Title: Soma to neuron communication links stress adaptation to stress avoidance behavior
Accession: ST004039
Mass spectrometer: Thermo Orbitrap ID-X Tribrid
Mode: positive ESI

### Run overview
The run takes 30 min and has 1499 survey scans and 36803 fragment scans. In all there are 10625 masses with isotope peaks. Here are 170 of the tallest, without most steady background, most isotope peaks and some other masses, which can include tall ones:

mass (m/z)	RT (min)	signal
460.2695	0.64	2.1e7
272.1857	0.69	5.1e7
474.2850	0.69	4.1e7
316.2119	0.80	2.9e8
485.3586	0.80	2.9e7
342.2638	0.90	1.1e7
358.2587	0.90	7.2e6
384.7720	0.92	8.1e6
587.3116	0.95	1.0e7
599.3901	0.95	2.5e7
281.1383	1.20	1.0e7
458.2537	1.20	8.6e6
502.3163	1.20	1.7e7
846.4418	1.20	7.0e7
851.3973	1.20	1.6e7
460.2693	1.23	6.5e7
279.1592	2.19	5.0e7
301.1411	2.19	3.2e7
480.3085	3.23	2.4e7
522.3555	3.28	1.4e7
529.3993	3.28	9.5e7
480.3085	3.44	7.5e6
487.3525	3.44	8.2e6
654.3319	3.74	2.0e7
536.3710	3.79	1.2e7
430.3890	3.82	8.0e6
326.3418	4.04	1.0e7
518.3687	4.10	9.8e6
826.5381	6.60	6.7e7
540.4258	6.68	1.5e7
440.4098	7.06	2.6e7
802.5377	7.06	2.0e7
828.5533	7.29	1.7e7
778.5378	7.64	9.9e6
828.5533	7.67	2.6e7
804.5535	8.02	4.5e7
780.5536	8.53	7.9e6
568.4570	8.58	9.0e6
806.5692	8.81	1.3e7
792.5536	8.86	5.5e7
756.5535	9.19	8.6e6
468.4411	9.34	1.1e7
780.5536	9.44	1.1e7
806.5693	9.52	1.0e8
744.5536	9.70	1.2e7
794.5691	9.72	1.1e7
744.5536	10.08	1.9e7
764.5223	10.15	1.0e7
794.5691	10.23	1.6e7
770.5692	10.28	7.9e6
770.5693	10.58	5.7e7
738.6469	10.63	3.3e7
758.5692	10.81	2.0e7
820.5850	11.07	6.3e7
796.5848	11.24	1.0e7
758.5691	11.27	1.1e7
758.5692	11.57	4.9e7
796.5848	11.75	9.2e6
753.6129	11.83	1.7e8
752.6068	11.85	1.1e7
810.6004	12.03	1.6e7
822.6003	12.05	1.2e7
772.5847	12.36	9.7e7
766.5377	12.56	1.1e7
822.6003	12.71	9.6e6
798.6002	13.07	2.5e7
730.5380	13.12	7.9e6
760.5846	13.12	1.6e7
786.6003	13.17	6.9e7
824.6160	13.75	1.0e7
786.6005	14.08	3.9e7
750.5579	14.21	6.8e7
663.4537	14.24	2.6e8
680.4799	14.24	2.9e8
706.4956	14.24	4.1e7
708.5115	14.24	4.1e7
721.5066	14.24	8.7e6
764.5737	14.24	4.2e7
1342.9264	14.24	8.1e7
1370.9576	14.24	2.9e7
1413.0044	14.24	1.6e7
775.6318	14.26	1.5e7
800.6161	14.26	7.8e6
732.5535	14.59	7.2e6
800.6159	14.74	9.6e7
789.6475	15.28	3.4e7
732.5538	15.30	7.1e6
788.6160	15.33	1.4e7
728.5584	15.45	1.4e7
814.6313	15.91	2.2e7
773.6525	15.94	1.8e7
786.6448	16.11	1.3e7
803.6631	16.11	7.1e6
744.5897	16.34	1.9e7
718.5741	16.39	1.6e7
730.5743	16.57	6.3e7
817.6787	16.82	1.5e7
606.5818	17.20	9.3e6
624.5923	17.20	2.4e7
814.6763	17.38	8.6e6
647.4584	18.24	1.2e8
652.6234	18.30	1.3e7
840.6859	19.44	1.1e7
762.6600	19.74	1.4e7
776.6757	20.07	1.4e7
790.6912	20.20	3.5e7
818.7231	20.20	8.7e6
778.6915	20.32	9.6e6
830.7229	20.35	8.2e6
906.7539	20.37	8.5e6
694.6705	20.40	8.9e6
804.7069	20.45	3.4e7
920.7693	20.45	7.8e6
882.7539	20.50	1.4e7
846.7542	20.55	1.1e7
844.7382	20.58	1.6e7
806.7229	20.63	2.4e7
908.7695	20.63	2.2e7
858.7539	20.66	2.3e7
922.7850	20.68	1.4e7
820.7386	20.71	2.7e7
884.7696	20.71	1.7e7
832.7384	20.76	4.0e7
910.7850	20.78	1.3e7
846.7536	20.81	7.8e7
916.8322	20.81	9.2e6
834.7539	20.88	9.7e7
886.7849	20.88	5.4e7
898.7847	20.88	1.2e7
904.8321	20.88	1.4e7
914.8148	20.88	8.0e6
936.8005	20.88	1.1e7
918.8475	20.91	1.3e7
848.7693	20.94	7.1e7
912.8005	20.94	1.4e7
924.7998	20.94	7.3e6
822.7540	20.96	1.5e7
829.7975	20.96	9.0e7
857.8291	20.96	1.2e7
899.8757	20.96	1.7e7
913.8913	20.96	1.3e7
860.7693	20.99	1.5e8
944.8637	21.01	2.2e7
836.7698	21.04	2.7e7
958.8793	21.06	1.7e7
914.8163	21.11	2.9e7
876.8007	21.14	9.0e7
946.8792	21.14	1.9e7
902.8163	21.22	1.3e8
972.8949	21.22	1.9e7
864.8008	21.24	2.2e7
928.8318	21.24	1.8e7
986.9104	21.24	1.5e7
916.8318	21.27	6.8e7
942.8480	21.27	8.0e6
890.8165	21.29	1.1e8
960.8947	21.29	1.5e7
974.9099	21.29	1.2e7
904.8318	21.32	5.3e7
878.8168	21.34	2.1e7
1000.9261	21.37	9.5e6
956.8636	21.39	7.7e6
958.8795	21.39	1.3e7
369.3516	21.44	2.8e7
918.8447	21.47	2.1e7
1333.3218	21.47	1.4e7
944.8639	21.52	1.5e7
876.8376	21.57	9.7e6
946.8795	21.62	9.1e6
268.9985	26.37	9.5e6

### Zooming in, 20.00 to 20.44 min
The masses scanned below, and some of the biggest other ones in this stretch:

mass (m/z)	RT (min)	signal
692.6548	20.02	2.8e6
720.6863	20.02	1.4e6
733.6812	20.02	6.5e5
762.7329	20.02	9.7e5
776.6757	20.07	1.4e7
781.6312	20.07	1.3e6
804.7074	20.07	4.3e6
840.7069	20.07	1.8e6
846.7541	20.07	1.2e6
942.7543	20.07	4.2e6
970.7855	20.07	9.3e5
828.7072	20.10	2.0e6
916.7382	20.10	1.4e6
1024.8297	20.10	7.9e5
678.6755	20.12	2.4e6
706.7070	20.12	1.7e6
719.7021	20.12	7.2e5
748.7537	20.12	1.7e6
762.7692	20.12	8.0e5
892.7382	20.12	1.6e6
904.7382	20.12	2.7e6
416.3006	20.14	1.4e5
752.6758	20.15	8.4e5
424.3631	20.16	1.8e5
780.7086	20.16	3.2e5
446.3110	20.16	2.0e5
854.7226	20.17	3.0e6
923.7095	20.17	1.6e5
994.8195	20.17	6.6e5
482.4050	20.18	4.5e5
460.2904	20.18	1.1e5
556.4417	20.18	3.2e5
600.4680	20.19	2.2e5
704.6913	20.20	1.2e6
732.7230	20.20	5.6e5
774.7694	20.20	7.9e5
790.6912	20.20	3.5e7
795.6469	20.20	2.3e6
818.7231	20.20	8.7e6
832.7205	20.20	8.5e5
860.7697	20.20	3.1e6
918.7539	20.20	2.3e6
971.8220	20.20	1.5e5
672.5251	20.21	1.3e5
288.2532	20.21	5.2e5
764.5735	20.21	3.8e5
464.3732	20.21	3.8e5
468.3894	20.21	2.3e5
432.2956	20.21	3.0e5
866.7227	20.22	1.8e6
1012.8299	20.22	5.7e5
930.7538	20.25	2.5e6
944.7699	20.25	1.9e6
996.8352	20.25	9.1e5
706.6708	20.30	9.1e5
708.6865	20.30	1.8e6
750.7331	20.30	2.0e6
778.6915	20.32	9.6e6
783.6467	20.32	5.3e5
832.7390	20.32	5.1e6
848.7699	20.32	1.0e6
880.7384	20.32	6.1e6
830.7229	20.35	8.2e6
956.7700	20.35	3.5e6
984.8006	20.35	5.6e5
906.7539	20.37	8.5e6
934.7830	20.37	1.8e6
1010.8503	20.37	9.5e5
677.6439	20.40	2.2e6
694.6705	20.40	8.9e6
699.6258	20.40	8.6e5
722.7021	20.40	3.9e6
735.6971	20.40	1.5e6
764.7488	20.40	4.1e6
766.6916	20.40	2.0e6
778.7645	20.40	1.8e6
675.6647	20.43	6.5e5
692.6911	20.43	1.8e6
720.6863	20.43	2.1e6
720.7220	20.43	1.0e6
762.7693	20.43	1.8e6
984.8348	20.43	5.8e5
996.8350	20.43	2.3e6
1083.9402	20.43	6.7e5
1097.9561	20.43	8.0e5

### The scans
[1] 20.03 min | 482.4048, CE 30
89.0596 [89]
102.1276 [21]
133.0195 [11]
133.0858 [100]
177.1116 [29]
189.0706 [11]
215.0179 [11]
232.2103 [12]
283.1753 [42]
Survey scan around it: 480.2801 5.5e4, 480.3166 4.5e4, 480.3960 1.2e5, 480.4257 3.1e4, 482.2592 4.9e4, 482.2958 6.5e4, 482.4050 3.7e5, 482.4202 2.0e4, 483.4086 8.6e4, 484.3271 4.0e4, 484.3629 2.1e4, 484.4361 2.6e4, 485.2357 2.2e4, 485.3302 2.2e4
Composition C25H56NO7+; not identified further. Class: Organooxygen compounds.
Assigned peaks:
- 283.1753 C12H27O7+

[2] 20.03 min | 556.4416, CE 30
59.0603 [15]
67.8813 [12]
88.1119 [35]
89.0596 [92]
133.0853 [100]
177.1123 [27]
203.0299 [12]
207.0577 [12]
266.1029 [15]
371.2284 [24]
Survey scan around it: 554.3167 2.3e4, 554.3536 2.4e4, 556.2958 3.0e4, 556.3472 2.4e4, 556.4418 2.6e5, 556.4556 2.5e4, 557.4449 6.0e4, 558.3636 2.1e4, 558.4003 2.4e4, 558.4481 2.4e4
Composition C28H62NO9+; not identified further. Class: Organooxygen compounds.
Assigned peaks:
- 89.0596 C4H9O2+
- 133.0853 C6H13O3+
- 177.1123 C8H17O4+

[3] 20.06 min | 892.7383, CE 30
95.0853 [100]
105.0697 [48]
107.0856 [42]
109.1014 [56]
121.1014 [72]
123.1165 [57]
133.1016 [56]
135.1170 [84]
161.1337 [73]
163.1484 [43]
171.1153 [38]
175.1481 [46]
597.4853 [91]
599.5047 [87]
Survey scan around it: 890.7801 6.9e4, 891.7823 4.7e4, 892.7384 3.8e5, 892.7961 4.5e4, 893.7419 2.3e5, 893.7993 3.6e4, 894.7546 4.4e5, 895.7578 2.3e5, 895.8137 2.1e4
Composition C57H98NO6+; not identified further. Class: Glycerolipids.
Assigned peaks:
- 95.0853 C7H11+
- 105.0697 C8H9+
- 107.0856 C8H11+
- 109.1014 C8H13+
- 121.1014 C9H13+
- 123.1165 C9H15+
- 133.1016 C10H13+
- 135.1170 C10H15+
- 163.1484 C12H19+
- 175.1481 C13H19+
- 597.4853 C39H65O4+
- 599.5047 C42H65NO+•

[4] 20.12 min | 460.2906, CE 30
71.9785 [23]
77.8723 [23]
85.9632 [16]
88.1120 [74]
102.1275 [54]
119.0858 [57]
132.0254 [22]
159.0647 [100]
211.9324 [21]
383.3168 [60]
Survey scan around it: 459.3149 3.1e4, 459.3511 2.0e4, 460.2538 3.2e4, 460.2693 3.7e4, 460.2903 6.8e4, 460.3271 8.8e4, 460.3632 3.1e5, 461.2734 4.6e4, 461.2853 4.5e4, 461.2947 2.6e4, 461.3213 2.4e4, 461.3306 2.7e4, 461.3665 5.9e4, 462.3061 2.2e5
Small ions: 159.0647 C7H11O4+, 119.0858 C9H11+, 102.1275 C6H16N+, 88.1120 C5H14N+. The spectrum may be mixed.

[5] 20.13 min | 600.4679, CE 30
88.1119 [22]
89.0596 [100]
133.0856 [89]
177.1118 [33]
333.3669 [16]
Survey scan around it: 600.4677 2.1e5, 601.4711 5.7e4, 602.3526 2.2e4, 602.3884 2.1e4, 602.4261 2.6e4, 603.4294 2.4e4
Best ion formula, uncertain: C30H66NO10+. Class: Organooxygen compounds.
Assigned peaks:
- 89.0596 C4H9O2+
- 133.0856 C6H13O3+
- 177.1118 C8H17O4+

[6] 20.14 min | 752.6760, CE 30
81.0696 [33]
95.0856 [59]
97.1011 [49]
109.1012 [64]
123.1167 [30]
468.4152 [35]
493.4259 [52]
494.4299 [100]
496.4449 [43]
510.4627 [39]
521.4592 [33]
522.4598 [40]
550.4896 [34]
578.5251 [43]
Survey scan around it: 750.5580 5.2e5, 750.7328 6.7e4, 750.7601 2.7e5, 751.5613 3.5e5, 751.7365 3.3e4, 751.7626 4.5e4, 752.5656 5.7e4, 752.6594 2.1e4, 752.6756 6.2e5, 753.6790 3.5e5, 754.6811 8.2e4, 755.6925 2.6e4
Composition C46H90NO6+; not identified further.

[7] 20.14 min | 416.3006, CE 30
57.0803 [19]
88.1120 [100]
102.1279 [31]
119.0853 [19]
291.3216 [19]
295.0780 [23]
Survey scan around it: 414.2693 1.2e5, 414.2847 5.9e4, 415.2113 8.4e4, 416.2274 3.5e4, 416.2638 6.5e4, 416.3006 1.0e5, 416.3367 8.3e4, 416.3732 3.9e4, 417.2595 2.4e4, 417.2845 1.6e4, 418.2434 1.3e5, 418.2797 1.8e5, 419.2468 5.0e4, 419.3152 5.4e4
Best ion formula, uncertain: C22H42NO6+. This scan alone may not settle the call. The spectrum may be mixed.
Assigned peaks:
- 88.1120 C5H14N+
- 102.1279 C6H16N+
- 119.0853 C9H11+

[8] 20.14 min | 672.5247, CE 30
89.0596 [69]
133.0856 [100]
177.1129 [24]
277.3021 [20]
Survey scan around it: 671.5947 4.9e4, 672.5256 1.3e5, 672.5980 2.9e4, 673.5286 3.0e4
C34H74NO11+; most likely C34H70O11 as [M+NH4]+. No structure assigned. Class: Organooxygen compounds.
Assigned peaks:
- 89.0596 C4H9O2+
- 133.0856 C6H13O3+
Candidates for C34H70O11 [M+NH4]+, with the chance of each:
- CCCCCCCCCCCCCCOCCOCCOCCOCCOCCOCCOCCOCCOCCOCCO, p=0.35
- other, p=0.65

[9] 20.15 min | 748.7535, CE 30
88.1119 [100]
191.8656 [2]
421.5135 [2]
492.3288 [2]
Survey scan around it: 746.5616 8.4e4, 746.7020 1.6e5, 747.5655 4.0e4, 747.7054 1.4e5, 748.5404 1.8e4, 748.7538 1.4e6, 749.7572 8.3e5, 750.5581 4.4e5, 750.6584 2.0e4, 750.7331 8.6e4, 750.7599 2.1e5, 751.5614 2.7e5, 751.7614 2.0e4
Best ion formula, uncertain: C49H98NO3+. This scan alone may not settle the call.
Assigned peaks:
- 88.1119 C5H14N+

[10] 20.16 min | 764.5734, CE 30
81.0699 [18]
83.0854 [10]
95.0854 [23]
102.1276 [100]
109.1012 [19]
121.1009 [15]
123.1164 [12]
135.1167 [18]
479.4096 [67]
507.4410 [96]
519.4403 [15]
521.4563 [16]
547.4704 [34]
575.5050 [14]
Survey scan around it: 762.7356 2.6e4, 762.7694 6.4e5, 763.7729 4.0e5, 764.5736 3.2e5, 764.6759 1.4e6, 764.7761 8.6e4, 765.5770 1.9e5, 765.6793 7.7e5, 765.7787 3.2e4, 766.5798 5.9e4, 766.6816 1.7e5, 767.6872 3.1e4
Small ions: 135.1167 C10H15+, 123.1164 C9H15+, 121.1009 C9H13+, 109.1012 C8H13+, 102.1276 C6H16N+, 95.0854 C7H11+, 83.0854 C6H11+, 81.0699 C6H9+. The spectrum may be mixed.

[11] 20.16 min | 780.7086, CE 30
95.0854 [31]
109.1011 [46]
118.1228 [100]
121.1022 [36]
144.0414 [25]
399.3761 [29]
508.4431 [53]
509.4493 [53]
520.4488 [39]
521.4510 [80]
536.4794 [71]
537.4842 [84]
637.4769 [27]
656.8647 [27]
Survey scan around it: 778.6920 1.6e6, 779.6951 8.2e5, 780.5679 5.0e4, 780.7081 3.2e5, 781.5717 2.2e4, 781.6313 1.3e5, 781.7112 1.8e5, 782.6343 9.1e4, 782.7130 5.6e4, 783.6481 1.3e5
Best ion formula, uncertain: C48H94NO6+.

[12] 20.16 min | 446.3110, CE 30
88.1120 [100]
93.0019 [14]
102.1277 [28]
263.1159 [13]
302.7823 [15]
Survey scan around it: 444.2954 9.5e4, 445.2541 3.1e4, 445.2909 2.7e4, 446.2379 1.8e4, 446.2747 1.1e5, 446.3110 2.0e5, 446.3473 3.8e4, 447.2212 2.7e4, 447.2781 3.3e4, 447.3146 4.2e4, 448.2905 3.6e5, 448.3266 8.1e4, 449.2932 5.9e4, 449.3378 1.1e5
Small ions: 102.1277 C6H16N+, 88.1120 C5H14N+. Candidate ion formulas, none certain: C23H44NO7+, score 0.40.

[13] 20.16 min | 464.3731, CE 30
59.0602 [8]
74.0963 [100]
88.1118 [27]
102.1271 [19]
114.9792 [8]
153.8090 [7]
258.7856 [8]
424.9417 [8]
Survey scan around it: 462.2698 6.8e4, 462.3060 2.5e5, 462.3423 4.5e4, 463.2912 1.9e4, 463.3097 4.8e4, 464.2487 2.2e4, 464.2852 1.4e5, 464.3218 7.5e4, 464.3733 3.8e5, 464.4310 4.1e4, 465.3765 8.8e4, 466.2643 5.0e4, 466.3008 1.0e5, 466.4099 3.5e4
Best ion formula, uncertain: C28H50NO4+.
Assigned peaks:
- 74.0963 C4H12N+
- 88.1118 C5H14N+
- 102.1271 C6H16N+

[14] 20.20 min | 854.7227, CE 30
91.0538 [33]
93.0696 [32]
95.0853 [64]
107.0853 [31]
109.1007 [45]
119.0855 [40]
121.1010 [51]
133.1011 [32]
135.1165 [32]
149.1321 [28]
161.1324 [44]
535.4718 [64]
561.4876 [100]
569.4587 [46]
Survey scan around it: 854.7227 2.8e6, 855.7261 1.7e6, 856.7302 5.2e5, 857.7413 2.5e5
Best ion formula, uncertain: C54H96NO6+.
Assigned peaks:
- 91.0538 C7H7+
- 93.0696 C7H9+
- 95.0853 C7H11+
- 107.0853 C8H11+
- 109.1007 C8H13+
- 119.0855 C9H11+
- 121.1010 C9H13+
- 133.1011 C10H13+
- 135.1165 C10H15+
- 149.1321 C11H17+
- 161.1324 C12H17+
- 535.4718 C34H63O4+
- 561.4876 C36H65O4+

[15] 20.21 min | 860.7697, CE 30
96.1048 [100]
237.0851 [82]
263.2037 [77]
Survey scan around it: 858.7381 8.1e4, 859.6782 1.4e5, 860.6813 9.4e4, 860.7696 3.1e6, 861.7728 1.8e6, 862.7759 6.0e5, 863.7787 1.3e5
Composition C54H102NO6+; not identified further. This scan alone may not settle the call.

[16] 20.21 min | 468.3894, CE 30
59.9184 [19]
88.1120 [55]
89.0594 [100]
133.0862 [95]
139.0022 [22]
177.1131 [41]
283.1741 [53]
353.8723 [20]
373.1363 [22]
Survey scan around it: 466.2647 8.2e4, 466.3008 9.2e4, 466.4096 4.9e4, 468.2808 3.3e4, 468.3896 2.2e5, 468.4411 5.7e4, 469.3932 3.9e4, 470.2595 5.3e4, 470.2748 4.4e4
Best ion formula, uncertain: C24H54NO7+. Class: Organooxygen compounds.
Assigned peaks:
- 283.1741 C12H27O7+

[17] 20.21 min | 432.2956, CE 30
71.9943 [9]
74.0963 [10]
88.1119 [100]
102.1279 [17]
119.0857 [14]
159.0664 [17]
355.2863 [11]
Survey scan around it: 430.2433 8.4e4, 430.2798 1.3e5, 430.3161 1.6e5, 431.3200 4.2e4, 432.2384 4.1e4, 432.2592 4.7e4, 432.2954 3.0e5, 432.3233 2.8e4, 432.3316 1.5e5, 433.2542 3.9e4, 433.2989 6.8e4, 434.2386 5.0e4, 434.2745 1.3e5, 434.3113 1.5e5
Best ion formula, uncertain: C22H42NO7+.
Assigned peaks:
- 74.0963 C4H12N+
- 88.1119 C5H14N+
- 102.1279 C6H16N+
- 119.0857 C9H11+
Candidates for C22H38O7 [M+NH4]+, with the chance of each:
- Ascorbyl palmitate, CCCCCCCCCCCCCCCC(=O)OCC(O)C1OC(=O)C(O)=C1O, p=0.14
- other, p=0.86

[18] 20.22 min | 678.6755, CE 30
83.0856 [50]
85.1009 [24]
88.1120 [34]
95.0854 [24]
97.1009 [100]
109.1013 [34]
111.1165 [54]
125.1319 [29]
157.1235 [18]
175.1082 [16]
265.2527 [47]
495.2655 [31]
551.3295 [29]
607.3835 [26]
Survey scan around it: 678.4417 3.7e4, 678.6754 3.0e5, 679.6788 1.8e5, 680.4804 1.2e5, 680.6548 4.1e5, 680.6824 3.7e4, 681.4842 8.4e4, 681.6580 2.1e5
Composition C44H88NO3+; not identified further.
Assigned peaks:
- 83.0856 C6H11+
- 85.1009 C6H13+
- 95.0854 C7H11+
- 97.1009 C7H13+
- 109.1013 C8H13+
- 111.1165 C8H15+
- 125.1319 C9H17+
- 265.2527 C18H33O+

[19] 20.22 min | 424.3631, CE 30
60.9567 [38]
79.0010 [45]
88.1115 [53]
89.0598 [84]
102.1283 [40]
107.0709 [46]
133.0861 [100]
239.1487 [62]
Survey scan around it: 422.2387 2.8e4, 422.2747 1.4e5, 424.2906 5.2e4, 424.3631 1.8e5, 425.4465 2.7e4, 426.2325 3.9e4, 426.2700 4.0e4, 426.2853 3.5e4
Best ion formula, uncertain: C22H50NO6+.
Assigned peaks:
- 107.0709 C4H11O3+
- 239.1487 C10H23O6+

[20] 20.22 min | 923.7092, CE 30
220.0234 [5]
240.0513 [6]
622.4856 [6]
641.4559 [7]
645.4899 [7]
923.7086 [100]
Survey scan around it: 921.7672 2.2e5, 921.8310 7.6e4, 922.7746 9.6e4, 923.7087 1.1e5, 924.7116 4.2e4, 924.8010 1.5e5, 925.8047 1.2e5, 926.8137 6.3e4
Composition C59H96NaO6+; not identified further. This ion alone may not settle the call.

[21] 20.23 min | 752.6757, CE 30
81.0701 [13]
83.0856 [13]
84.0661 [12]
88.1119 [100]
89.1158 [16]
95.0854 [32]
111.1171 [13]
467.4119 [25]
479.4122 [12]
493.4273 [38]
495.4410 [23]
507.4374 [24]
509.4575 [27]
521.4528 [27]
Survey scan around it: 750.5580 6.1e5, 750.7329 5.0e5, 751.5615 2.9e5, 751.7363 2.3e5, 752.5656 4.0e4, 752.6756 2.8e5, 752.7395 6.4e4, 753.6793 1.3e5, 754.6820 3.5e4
Composition C46H90NO6+; not identified further. Class: Glycerolipids.
Assigned peaks:
- 81.0701 C6H9+
- 83.0856 C6H11+
- 95.0854 C7H11+
- 111.1171 C8H15+
- 495.4410 C31H59O4+

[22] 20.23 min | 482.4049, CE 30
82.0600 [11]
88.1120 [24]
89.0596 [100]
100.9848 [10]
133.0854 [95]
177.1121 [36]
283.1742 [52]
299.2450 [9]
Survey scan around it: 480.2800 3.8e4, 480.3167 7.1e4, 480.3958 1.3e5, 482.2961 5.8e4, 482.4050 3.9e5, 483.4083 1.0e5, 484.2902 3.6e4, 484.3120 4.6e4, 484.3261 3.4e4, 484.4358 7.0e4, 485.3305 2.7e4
Composition C25H56NO7+; not identified further. Class: Organooxygen compounds.
Assigned peaks:
- 283.1742 C12H27O7+

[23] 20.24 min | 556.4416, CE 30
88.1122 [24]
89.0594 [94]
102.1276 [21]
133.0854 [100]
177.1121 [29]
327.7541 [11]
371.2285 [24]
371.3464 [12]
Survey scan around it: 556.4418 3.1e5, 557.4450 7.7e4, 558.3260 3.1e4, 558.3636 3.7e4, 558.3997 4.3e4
Composition C28H62NO9+; not identified further. Class: Organooxygen compounds.
Assigned peaks:
- 89.0594 C4H9O2+
- 133.0854 C6H13O3+
- 177.1121 C8H17O4+

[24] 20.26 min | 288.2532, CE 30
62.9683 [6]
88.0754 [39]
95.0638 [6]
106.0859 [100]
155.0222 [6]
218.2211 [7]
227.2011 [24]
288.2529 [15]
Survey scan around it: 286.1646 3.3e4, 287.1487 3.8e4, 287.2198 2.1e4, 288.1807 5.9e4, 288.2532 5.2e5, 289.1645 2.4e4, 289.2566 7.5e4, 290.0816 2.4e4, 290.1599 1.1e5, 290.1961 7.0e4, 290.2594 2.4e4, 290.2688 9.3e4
[M+H]+ of C16H33NO3: Lauryl diethanolamide, CCCCCCCCCCCC(=O)N(CCO)CCO, or an isomer much like it. Class: Fatty Acyls.
Assigned peaks:
- 88.0754 C4H10NO+
- 106.0859 C4H12NO2+
- 227.2011 C14H27O2+
- 288.2529 C16H34NO3+ precursor
Candidates for C16H33NO3 [M+H]+, with the chance of each:
- Lauryl diethanolamide, CCCCCCCCCCCC(=O)N(CCO)CCO, p=0.16
- other, p=0.84

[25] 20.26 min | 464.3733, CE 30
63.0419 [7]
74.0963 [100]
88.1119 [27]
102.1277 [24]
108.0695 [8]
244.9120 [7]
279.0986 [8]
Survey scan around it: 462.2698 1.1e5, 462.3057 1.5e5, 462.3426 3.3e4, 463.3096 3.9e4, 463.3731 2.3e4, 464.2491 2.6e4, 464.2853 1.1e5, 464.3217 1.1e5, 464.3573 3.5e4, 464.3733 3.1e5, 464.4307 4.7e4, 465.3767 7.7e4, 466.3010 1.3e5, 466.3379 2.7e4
Composition C28H50NO4+; not identified further.
Assigned peaks:
- 74.0963 C4H12N+
- 88.1119 C5H14N+
- 102.1277 C6H16N+

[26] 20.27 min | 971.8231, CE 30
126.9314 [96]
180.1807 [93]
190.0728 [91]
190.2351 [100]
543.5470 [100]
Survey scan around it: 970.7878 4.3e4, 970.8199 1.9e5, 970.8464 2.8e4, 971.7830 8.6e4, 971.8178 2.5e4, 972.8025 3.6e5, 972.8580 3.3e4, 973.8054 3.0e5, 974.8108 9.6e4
Best ion formula, uncertain: C57H113NO8P+. The selected precursor is its M+1 isotope peak. The spectrum may be mixed.

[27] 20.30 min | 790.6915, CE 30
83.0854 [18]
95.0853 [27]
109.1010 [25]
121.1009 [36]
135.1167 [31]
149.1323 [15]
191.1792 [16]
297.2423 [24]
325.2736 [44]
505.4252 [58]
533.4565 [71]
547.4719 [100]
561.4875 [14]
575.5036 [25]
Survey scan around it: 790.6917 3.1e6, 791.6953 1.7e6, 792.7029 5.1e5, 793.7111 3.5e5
Lipid: TG 46:3 (C49H88O6, [M+NH4]+). Only the total of carbons and double bonds is known.
Assigned peaks:
- 83.0854 C6H11+
- 95.0853 C7H11+
- 109.1010 C8H13+
- 121.1009 C9H13+
- 135.1167 C10H15+
- 149.1323 C11H17+
- 191.1792 C14H23+
- 297.2423 C18H33O3+
- 325.2736 C20H37O3+
- 505.4252 C32H57O4+
- 533.4565 C34H61O4+
- 547.4719 C35H63O4+
- 561.4875 C36H65O4+
- 575.5036 C37H67O4+

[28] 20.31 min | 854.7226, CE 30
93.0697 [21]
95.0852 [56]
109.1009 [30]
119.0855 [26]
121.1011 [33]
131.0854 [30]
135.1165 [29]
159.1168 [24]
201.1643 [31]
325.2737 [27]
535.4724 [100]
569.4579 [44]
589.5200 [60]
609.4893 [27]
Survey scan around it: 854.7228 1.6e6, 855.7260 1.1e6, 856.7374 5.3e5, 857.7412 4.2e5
Composition C54H96NO6+; not identified further. Class: Glycerolipids.
Assigned peaks:
- 93.0697 C7H9+
- 95.0852 C7H11+
- 109.1009 C8H13+
- 119.0855 C9H11+
- 121.1011 C9H13+
- 131.0854 C10H11+
- 135.1165 C10H15+
- 159.1168 C12H15+
- 201.1643 C15H21+
- 325.2737 C20H37O3+
- 535.4724 C34H63O4+
- 589.5200 C41H67NO+•

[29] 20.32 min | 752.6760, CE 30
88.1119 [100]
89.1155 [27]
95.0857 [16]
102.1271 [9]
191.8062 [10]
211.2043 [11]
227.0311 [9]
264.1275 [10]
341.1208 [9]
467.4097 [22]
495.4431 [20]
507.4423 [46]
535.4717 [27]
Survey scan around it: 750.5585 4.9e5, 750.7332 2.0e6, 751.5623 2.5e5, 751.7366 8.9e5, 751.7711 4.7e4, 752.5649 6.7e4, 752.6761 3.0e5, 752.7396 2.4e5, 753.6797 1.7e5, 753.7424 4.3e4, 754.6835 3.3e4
Composition C46H90NO6+; not identified further. Class: Glycerolipids.
Assigned peaks:
- 95.0857 C7H11+
- 467.4097 C29H55O4+
- 535.4717 C34H63O4+

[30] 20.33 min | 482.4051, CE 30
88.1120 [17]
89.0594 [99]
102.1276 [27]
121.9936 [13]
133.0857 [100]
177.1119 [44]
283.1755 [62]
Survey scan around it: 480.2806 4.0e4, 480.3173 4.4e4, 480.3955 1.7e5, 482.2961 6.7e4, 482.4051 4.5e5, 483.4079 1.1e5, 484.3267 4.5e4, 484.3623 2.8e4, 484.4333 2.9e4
Composition C25H56NO7+; not identified further. Class: Organooxygen compounds.
Assigned peaks:
- 283.1755 C12H27O7+

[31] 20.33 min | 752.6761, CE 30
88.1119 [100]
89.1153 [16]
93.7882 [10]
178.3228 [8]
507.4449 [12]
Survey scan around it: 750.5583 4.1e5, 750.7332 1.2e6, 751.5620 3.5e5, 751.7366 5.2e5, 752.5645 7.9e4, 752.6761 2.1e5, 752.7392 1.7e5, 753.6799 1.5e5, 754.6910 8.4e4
Composition C46H90NO6+; not identified further. Class: Glycerolipids. The spectrum may be mixed.

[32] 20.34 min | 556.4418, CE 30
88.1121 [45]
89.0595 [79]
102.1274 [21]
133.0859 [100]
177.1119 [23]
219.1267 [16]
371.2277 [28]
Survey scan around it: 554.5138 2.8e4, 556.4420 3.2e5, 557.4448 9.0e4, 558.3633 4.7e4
Composition C28H62NO9+; not identified further. Class: Organooxygen compounds.
Assigned peaks:
- 89.0595 C4H9O2+
- 133.0859 C6H13O3+
- 177.1119 C8H17O4+
- 371.2277 C16H35O9+

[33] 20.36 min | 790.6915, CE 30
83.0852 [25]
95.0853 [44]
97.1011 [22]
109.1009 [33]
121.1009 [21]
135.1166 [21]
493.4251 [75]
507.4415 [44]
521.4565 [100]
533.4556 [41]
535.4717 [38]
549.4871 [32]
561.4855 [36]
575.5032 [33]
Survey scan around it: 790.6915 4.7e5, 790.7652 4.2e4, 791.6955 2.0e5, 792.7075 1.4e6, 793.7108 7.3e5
Lipid: TG 46:3 (C49H88O6, [M+NH4]+).
Assigned peaks:
- 83.0852 C6H11+
- 95.0853 C7H11+
- 97.1011 C7H13+
- 109.1009 C8H13+
- 121.1009 C9H13+
- 135.1166 C10H15+
- 493.4251 C31H57O4+
- 507.4415 C32H59O4+
- 521.4565 C33H61O4+
- 533.4556 C34H61O4+
- 535.4717 C34H63O4+
- 549.4871 C35H65O4+
- 561.4855 C36H65O4+
- 575.5032 C37H67O4+

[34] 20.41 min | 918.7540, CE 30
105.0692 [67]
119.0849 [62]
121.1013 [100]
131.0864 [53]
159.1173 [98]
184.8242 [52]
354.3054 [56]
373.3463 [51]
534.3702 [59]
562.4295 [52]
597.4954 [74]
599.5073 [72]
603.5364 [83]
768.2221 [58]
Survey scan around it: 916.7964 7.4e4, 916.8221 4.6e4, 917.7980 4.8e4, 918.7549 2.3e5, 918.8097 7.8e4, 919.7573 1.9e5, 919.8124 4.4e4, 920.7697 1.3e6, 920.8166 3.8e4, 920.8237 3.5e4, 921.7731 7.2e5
Composition C59H100NO6+; not identified further. Class: Glycerolipids.
Assigned peaks:
- 105.0692 C8H9+
- 119.0849 C9H11+
- 121.1013 C9H13+
- 159.1173 C12H15+
- 373.3463 C26H45O+
- 534.3702 C35H50O4+•
- 603.5364 C42H69NO+•

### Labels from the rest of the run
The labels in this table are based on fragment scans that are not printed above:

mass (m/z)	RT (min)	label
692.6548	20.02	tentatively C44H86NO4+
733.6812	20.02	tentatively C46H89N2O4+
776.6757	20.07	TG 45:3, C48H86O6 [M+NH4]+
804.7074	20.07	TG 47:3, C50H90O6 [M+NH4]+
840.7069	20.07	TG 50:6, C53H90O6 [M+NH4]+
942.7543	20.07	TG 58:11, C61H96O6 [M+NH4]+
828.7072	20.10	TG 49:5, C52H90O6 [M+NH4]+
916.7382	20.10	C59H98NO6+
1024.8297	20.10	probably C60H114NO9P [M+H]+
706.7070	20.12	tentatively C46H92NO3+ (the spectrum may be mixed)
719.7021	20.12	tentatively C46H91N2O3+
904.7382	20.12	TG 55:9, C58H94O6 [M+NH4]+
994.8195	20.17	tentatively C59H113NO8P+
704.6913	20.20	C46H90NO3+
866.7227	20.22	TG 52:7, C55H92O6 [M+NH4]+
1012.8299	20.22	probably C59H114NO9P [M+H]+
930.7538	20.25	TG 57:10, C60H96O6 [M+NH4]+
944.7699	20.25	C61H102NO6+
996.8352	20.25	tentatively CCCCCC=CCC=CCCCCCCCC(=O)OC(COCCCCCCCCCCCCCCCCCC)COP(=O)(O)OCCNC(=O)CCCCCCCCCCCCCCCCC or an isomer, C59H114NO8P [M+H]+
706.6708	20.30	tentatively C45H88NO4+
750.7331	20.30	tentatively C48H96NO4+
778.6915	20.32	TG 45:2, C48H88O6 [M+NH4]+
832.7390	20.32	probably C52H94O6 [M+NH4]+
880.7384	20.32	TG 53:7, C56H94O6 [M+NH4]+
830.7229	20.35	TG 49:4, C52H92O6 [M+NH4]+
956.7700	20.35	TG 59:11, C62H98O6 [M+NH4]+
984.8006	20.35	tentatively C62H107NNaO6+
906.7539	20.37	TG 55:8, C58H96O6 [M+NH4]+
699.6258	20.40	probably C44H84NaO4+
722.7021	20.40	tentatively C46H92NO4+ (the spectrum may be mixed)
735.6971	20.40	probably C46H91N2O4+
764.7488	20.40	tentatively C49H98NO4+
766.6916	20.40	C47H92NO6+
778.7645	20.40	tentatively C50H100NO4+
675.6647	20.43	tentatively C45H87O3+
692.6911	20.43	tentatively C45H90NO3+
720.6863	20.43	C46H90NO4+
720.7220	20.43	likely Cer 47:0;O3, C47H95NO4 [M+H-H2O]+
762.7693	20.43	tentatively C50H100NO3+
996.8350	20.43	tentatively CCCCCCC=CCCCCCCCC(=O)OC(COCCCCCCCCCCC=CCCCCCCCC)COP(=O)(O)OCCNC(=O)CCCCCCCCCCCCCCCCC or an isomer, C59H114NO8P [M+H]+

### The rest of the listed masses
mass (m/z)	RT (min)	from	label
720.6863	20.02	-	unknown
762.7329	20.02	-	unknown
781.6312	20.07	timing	probably [M+Na]+ of the molecule that gives 776.6757 (TG 45:3)
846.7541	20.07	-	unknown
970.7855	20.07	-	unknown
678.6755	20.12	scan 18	C44H88NO3+
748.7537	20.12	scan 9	tentatively C49H98NO3+
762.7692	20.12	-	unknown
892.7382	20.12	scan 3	C57H98NO6+
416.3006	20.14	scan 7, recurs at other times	tentatively C22H42NO6+ (the spectrum may be mixed) (perhaps background, or a peak's tail)
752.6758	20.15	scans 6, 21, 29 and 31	probably C46H90NO6+
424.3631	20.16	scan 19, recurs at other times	tentatively C22H50NO6+ (perhaps background, or a peak's tail)
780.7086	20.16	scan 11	tentatively C48H94NO6+
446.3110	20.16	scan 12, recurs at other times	unknown (perhaps background, or a peak's tail)
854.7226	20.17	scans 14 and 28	tentatively C54H96NO6+
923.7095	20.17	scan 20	probably C59H96NaO6+
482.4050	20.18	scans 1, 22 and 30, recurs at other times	C25H56NO7+ (perhaps background, or a peak's tail)
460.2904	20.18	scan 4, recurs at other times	unknown (perhaps background, or a peak's tail)
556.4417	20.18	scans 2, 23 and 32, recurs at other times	C28H62NO9+ (perhaps background, or a peak's tail)
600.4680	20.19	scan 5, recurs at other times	tentatively C30H66NO10+ (perhaps background, or a peak's tail)
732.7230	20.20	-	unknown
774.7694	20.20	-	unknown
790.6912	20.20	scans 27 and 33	TG 46:3, C49H88O6 [M+NH4]+
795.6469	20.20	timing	probably [M+Na]+ of the molecule that gives 790.6912 (TG 46:3)
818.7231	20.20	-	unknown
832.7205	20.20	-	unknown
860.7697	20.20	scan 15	probably C54H102NO6+
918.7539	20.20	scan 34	C59H100NO6+
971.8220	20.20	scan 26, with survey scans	probably an isotope peak of 970.8189
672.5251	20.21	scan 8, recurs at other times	probably C34H70O11 [M+NH4]+ (perhaps background, or a peak's tail)
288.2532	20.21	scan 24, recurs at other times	Lauryl diethanolamide or an isomer, C16H33NO3 [M+H]+, usually a lab contaminant (perhaps background, or a peak's tail)
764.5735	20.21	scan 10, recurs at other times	unknown (perhaps background, or a peak's tail)
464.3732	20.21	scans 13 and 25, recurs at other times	tentatively C28H50NO4+ (perhaps background, or a peak's tail)
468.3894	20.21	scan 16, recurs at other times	tentatively C24H54NO7+ (perhaps background, or a peak's tail)
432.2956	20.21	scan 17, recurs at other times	tentatively C22H42NO7+ (perhaps background, or a peak's tail)
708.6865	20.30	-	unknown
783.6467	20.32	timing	probably [M+Na]+ of the molecule that gives 778.6915 (TG 45:2)
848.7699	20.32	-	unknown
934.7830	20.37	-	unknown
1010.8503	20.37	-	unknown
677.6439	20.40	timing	probably [M+H]+ of the molecule that gives 699.6258 (C44H84O4)
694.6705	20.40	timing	probably [M+NH4]+ of the molecule that gives 699.6258 (C44H84O4)
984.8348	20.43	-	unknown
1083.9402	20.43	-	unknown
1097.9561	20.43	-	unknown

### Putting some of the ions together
- At 20.07 min, 2 masses probably come from one molecule, TG 45:3 (C48H86O6): 776.6757 [M+NH4]+ and 781.6312 [M+Na]+.
- At 20.20 min, 2 masses probably come from one molecule, TG 46:3 (C49H88O6): 790.6912 [M+NH4]+ and 795.6469 [M+Na]+.
- At 20.32 min, 2 masses probably come from one molecule, TG 45:2 (C48H88O6): 778.6915 [M+NH4]+ and 783.6467 [M+Na]+.
- At 20.40 min, 3 masses probably come from one molecule, C44H84O4: 699.6258 [M+Na]+, 677.6439 [M+H]+ and 694.6705 [M+NH4]+.